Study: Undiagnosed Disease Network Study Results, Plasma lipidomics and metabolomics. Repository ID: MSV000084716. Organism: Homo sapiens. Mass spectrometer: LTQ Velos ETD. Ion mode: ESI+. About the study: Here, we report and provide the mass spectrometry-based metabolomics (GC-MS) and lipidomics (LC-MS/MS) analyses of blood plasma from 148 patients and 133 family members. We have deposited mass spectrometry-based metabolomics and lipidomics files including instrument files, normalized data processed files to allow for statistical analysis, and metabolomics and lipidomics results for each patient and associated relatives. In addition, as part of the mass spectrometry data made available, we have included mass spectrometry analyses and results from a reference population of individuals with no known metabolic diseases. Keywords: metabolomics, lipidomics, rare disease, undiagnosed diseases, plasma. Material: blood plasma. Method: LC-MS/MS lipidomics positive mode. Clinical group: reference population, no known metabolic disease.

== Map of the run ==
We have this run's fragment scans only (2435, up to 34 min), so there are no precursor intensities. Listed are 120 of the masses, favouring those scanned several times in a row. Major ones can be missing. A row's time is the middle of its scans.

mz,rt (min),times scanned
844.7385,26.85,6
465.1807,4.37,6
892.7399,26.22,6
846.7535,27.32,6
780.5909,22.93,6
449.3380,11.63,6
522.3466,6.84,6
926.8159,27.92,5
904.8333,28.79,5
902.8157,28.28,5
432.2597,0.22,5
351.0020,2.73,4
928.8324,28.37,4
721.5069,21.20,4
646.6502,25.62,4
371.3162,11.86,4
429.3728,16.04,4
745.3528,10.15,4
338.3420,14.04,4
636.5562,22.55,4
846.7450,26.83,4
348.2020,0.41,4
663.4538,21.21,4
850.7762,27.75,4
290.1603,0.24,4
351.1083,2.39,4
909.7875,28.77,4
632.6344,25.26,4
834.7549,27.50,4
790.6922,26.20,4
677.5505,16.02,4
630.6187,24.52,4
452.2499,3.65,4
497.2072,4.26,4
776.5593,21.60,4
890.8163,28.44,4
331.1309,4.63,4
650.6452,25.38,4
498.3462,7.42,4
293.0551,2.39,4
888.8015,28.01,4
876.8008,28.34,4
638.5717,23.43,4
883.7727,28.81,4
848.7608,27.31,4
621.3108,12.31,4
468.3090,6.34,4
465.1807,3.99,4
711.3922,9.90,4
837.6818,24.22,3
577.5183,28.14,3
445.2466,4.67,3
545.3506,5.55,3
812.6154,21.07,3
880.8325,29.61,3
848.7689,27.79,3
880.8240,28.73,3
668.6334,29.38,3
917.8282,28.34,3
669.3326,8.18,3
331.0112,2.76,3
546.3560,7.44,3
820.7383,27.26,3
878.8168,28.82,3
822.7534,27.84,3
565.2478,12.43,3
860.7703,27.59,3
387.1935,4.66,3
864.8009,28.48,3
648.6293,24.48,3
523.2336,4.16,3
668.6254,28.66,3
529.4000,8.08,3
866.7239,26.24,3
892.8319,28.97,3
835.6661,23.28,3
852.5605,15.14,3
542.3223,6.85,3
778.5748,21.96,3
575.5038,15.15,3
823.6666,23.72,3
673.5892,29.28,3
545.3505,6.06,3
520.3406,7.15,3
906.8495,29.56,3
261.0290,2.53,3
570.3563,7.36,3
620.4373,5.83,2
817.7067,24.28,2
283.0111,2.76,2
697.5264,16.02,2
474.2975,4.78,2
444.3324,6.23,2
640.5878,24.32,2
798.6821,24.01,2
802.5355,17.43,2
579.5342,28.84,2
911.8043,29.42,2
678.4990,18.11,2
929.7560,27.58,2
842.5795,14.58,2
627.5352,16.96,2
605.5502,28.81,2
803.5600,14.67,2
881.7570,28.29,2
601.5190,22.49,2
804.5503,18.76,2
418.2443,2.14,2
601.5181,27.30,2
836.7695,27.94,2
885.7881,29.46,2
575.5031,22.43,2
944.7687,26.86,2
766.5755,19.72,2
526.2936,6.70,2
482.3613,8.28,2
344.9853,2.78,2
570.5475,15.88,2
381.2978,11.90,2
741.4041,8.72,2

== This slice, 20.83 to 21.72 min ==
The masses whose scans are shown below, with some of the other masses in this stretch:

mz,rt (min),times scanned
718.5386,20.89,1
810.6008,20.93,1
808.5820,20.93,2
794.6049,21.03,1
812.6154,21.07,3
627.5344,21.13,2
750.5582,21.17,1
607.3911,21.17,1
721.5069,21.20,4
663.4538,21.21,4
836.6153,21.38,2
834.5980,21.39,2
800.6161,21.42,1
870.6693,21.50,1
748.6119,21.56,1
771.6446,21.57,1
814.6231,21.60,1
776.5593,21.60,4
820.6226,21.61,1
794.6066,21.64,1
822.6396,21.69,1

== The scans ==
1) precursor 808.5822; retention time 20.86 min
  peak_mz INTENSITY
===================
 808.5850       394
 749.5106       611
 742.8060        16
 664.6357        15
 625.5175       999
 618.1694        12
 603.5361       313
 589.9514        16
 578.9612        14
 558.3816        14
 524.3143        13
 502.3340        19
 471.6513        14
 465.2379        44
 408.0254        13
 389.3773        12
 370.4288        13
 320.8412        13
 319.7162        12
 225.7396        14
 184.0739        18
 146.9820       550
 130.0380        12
Best ion formula, uncertain: C44H84NNaO8P+. Class: Glycerophospholipids.
Peaks:
  146.9820: C2H5NaO4P+
  465.2379: C23H39NaO6P+
  603.5361: C39H71O4+
  749.5106: C41H75NaO8P+ loss of C3H9N
  808.5850: C44H84NNaO8P+ precursor

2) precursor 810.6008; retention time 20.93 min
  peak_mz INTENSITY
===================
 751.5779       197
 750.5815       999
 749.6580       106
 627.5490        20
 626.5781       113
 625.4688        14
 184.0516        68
Ion C46H85NO8P+, likely [M+H]+ of C46H84NO8P; structure open. Class: Glycerophospholipids. This scan alone may not settle the call.
Peaks:
  750.5815: C44H81NO6P+ loss of C2H4O2

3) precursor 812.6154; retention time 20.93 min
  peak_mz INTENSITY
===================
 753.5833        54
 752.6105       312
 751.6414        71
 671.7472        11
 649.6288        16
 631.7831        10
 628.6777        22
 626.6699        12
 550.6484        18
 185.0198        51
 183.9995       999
Best ion formula, uncertain: C46H87NO8P+. This scan alone may not settle the call.

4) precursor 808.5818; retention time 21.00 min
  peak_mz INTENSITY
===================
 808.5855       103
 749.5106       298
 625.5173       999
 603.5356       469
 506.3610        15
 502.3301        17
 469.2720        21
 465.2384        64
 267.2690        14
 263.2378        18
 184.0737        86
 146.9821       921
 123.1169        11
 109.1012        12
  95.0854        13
Ion C44H84NNaO8P+, likely [M+Na]+ of C44H84NO8P; structure open. Class: Glycerophospholipids.
Peaks:
  146.9821: C2H5NaO4P+
  465.2384: C23H39NaO6P+
  749.5106: C41H75NaO8P+ loss of C3H9N
  808.5855: C44H84NNaO8P+ precursor

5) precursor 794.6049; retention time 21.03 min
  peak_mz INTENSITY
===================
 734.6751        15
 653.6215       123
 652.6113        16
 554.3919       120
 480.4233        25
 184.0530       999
A weak lead: PC O-38:5, C46H84NO7P, [M+H]+. This scan alone may not settle the call.
Peaks:
  653.6215: C45H81O2+ loss of CH4NO5P

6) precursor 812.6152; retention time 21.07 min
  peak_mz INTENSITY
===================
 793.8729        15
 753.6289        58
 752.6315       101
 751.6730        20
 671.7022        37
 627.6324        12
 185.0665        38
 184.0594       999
Composition C46H87NO8P+; not identified further. This scan alone may not settle the call.

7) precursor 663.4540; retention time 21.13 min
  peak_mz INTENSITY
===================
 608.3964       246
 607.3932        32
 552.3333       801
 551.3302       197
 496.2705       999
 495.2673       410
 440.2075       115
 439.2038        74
[M+H]+ of C42H63O4P, probably Tris(2,4-di-tert-butylphenyl)phosphate, CC(C)(C)c1ccc(OP(=O)(Oc2ccc(C(C)(C)C)cc2C(C)(C)C)Oc2ccc(C(C)(C)C)cc2C(C)(C)C)c(C(C)(C)C)c1.

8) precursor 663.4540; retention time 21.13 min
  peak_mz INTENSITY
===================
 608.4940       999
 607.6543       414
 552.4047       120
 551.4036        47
Composition C42H64O4P+; not identified further. This scan alone may not settle the call. Some main peaks are unassigned, so the spectrum may be mixed.

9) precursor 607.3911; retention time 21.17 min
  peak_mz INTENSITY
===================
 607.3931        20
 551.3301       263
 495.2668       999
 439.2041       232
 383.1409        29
Ion C38H56O4P+, likely [M+H]+ of C38H55O4P; structure open. Class: Organic phosphoric acids and derivatives.
Candidates for C38H55O4P [M+H]+, with the chance of each:
  CC(C)(C)c1ccc(OP(=O)(Oc2ccc(C(C)(C)C)cc2C(C)(C)C)Oc2ccc(C(C)(C)C)cc2C(C)(C)C)cc1 (in silico): 16%
  (2-tert-butylphenyl) bis(2,4-ditert-butylphenyl) phosphate, CC(C)(C)c1ccc(OP(=O)(Oc2ccccc2C(C)(C)C)Oc2ccc(C(C)(C)C)cc2C(C)(C)C)c(C(C)(C)C)c1: 4%
  something else: 80%
Peaks:
  439.2041: C26H32O4P+ loss of C12H24
  495.2668: C30H40O4P+ loss of C8H16
  551.3301: C34H48O4P+ loss of C4H8
  607.3931: C38H56O4P+ precursor

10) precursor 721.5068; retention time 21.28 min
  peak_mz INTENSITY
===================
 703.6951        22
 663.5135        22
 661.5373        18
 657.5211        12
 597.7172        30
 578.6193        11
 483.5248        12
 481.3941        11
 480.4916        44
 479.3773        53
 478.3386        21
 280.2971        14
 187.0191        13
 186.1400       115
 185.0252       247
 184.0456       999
Best ion formula, uncertain: C38H73O12+. This scan alone may not settle the call. Some main peaks are unassigned, so the spectrum may be mixed.

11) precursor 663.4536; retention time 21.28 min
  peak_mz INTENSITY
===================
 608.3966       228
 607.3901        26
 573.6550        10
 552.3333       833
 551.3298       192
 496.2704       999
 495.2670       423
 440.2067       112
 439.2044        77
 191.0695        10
[M+H]+ of C42H63O4P, probably Tris(2,4-di-tert-butylphenyl)phosphate, CC(C)(C)c1ccc(OP(=O)(Oc2ccc(C(C)(C)C)cc2C(C)(C)C)Oc2ccc(C(C)(C)C)cc2C(C)(C)C)c(C(C)(C)C)c1.

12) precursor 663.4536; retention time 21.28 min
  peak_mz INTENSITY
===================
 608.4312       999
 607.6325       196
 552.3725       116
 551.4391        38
Composition C42H64O4P+; not identified further. This scan alone may not settle the call.

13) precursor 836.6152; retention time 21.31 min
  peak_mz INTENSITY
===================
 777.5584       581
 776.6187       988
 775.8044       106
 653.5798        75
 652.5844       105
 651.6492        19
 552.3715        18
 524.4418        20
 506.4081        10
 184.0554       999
Best ion formula, uncertain: C48H87NO8P+. This scan alone may not settle the call. Some main peaks are unassigned, so the spectrum may be mixed.

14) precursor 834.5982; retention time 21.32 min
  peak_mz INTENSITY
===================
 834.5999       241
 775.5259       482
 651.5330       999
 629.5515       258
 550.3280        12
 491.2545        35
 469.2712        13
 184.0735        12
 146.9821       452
Best ion formula, uncertain: C46H86NNaO8P+. Class: Glycerophospholipids.
Peaks:
  146.9821: C2H5NaO4P+
  629.5515: C41H73O4+
  775.5259: C43H77NaO8P+ loss of C3H9N
  834.5999: C46H86NNaO8P+ precursor

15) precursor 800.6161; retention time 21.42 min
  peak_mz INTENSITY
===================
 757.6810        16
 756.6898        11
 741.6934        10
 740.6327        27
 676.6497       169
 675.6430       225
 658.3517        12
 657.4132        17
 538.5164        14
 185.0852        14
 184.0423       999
Best ion formula, uncertain: C45H87NO8P+.

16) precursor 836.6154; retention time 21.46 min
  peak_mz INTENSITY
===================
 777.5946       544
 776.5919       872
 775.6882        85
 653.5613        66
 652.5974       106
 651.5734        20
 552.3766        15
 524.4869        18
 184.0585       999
Best ion formula, uncertain: C48H87NO8P+. This scan alone may not settle the call.

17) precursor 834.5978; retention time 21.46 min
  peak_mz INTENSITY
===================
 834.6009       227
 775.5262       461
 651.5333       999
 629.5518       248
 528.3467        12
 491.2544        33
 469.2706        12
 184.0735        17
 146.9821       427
Best ion formula, uncertain: C46H86NNaO8P+. Class: Glycerophospholipids.
Peaks:
  146.9821: C2H5NaO4P+
  629.5518: C41H73O4+
  775.5262: C43H77NaO8P+ loss of C3H9N
  834.6009: C46H86NNaO8P+ precursor

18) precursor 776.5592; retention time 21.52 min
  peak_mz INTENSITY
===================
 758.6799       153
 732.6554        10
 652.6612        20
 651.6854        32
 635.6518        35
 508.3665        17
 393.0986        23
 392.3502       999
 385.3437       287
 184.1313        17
Composition C45H79NO7P+; not identified further. This scan alone may not settle the call.

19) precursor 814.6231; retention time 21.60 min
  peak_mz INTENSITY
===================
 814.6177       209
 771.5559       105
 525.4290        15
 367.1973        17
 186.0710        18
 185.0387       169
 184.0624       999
Best ion formula, uncertain: C46H87NO8P+. The selected precursor is its M+2 isotope peak.

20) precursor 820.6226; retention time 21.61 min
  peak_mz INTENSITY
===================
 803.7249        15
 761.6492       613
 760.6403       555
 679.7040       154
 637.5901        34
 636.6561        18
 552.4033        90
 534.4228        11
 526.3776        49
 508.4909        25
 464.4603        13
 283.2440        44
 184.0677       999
Composition C48H87NO7P+; not identified further.

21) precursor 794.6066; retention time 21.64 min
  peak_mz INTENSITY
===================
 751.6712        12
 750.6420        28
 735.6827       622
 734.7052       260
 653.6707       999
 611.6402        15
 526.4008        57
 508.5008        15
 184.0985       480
Best ion formula, uncertain: C46H85NO7P+. Some main peaks are unassigned, so the spectrum may be mixed.

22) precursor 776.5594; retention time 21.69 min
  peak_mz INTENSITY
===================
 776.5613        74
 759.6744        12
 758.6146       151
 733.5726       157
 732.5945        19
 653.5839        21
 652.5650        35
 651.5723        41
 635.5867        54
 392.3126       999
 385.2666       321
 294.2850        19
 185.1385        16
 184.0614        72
Best ion formula, uncertain: C45H79NO7P+.

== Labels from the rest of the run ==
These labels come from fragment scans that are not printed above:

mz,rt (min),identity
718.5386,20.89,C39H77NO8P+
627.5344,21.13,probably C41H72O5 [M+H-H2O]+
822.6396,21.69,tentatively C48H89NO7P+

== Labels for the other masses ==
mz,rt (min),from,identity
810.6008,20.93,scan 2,probably C46H84NO8P [M+H]+
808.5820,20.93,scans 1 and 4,probably C44H84NO8P [M+Na]+
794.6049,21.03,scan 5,"tentatively PC O-38:5, C46H84NO7P [M+H]+"
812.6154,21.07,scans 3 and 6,tentatively C46H87NO8P+
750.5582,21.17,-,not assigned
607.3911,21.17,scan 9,probably C38H55O4P [M+H]+
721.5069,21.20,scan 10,tentatively C38H73O12+ (the spectrum may be mixed)
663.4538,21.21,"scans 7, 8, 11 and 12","likely Tris(2,4-di-tert-butylphenyl)phosphate, C42H63O4P [M+H]+, usually a lab contaminant"
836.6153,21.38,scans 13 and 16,tentatively C48H87NO8P+ (the spectrum may be mixed)
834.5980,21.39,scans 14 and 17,tentatively C46H86NNaO8P+
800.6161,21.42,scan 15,tentatively C45H87NO8P+
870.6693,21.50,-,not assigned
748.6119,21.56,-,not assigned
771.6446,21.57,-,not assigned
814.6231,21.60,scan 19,perhaps an isotope peak of C46H87NO8P+
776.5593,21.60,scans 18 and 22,probably C45H79NO7P+
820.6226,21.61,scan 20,probably C48H87NO7P+
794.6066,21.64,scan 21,tentatively C46H85NO7P+ (the spectrum may be mixed)